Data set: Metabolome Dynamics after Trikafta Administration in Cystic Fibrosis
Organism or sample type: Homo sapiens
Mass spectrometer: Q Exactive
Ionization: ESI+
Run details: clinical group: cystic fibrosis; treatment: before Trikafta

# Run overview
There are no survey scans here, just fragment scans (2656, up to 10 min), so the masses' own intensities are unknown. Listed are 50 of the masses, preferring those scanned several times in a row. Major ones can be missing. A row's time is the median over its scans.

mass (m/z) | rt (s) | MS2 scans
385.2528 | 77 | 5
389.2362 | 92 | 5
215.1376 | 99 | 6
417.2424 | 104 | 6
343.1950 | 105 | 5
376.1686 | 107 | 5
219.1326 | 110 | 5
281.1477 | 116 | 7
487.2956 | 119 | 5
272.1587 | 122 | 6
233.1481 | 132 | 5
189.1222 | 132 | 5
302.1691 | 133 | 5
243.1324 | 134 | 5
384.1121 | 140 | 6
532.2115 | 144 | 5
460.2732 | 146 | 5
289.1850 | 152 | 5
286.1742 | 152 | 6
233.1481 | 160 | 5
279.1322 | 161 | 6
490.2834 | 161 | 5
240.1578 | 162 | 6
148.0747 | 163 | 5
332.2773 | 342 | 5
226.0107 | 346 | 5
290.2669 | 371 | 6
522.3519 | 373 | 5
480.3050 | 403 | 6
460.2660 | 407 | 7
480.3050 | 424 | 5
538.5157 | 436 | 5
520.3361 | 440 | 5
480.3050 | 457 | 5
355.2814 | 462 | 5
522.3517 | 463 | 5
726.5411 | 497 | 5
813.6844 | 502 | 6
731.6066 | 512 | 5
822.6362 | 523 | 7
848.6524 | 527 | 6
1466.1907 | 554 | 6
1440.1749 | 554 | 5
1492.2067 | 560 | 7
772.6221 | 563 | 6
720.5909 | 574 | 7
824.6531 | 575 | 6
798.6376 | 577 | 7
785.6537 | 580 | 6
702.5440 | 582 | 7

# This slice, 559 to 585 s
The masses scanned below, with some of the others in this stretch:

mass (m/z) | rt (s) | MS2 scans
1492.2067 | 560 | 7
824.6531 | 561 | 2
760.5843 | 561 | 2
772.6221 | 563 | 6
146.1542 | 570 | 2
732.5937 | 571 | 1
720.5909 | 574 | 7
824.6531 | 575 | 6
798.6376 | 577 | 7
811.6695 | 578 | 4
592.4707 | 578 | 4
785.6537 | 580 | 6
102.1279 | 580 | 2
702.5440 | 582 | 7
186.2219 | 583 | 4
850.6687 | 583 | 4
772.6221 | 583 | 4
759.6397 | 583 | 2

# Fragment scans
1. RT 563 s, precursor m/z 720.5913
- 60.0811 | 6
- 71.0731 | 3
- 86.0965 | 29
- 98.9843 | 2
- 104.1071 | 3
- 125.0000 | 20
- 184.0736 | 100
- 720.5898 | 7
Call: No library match. No formula scored well. By mass alone: 86.0965 C5H12N+, 60.0811 C3H10N+.

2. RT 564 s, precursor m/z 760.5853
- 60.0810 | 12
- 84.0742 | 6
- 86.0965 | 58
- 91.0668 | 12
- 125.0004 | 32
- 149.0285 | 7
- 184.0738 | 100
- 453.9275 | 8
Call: Likely formula C42H82NO8P ([M+H]+, ion C42H83NO8P+). Confidence 0.89.
Peak assignments:
- m/z 60.0810 C3H10N+
- m/z 86.0965 C5H12N+

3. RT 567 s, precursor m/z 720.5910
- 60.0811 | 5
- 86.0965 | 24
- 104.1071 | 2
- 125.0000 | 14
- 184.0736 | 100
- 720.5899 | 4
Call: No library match. No formula scored well. By mass alone: 86.0965 C5H12N+, 60.0811 C3H10N+.

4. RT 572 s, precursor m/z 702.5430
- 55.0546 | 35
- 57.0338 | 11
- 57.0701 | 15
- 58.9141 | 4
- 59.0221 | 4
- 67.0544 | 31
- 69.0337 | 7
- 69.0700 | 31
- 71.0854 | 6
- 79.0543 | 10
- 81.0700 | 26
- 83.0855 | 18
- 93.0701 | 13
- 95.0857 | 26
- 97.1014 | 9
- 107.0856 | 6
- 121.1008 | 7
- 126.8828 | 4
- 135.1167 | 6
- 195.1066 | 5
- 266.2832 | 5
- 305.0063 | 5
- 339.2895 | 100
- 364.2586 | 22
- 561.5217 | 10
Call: Ion formula probably C39H77NO7P+. Another ion of the same compound would help confirm this. Confidence 0.51.
Peak assignments:
- m/z 55.0546 C4H7+
- m/z 57.0338 C3H5O+
- m/z 57.0701 C4H9+
- m/z 67.0544 C5H7+
- m/z 69.0337 C4H5O+
- m/z 69.0700 C5H9+
- m/z 71.0854 C5H11+
- m/z 79.0543 C6H7+
- m/z 81.0700 C6H9+
- m/z 83.0855 C6H11+
- m/z 93.0701 C7H9+
- m/z 95.0857 C7H11+
- m/z 97.1014 C7H13+
- m/z 107.0856 C8H11+
- m/z 121.1008 C9H13+
- m/z 135.1167 C10H15+
- m/z 266.2832 C18H36N+
- m/z 339.2895 C24H37N+•
- m/z 364.2586 C18H39NO4P+
- m/z 561.5217 C37H69O3+

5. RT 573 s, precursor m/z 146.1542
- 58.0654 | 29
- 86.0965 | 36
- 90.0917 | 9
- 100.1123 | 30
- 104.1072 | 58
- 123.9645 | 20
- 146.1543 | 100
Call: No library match. No formula scored well. Precursor loses C3H6 to 104.1072, C2H6O to 100.1123, C4H8 to 90.0917. By mass alone: 86.0965 C5H12N+, 58.0654 C3H8N+. Possible markers: 86.0965 (leucine or isoleucine immonium).

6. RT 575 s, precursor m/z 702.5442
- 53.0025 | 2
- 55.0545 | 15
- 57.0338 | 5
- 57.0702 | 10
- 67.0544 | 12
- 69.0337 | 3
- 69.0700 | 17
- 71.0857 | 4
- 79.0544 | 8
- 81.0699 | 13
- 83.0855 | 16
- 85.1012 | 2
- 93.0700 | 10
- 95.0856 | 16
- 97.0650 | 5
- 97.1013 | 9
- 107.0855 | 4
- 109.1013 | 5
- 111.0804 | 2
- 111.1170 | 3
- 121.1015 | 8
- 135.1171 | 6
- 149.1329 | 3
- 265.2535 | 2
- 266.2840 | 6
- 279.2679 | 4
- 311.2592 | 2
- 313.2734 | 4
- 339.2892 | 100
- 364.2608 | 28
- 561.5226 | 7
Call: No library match. Tentative formulas, best first: C39H76NO9+, score 0.25. By mass alone: 97.1013 C7H13+, 95.0856 C7H11+, 93.0700 C7H9+, 83.0855 C6H11+, 81.0699 C6H9+, 79.0544 C6H7+, 69.0700 C5H9+, 67.0544 C5H7+, 57.0702 C4H9+, 55.0545 C4H7+.

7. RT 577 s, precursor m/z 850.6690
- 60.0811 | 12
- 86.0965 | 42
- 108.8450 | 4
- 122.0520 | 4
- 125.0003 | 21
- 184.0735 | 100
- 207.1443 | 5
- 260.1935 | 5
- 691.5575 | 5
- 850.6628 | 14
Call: Likely the lipid PC O-42:5 (C50H92NO7P, [M+H]+). Confidence 0.88.
Peak assignments:
- m/z 60.0811 C3H10N+
- m/z 86.0965 C5H12N+
- m/z 691.5575 C39H80O7P+
- m/z 850.6628 C50H93NO7P+ (precursor)

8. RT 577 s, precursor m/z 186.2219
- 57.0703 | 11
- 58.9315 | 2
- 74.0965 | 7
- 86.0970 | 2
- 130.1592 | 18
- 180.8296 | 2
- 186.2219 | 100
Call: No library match. No formula scored well. Precursor loses C4H8 to 130.1592. By mass alone: 74.0965 C4H12N+, 57.0703 C4H9+.

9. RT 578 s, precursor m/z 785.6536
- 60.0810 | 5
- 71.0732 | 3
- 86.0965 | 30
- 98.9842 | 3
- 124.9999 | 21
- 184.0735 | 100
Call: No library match. No formula scored well. By mass alone: 86.0965 C5H12N+, 60.0810 C3H10N+.

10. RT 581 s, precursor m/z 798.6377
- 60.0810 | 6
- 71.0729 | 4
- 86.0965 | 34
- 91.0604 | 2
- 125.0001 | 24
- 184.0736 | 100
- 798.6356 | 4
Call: Lipid PC O-38:3 (C46H88NO7P, [M+H]+); chains and positions are not fixed. Confidence 0.98.
Peak assignments:
- m/z 60.0810 C3H10N+
- m/z 86.0965 C5H12N+
- m/z 798.6356 C46H89NO7P+ (precursor)

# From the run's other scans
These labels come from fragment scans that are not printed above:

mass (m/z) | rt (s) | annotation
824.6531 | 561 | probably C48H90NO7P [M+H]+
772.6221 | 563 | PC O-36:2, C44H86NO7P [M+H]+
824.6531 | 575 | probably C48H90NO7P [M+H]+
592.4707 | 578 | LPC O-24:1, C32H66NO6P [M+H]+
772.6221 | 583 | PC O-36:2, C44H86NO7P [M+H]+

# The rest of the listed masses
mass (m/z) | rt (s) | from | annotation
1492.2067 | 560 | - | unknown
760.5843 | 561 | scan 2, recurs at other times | probably C42H82NO8P [M+H]+ (perhaps background, or a peak's tail)
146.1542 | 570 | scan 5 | unknown
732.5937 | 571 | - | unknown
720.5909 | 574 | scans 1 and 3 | unknown
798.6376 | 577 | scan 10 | PC O-38:3, C46H88NO7P [M+H]+
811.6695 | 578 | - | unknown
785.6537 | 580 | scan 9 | unknown
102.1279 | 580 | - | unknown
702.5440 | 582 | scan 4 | tentatively C39H77NO7P+
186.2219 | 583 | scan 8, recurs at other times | unknown (perhaps background, or a peak's tail)
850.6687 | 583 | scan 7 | likely PC O-42:5, C50H92NO7P [M+H]+
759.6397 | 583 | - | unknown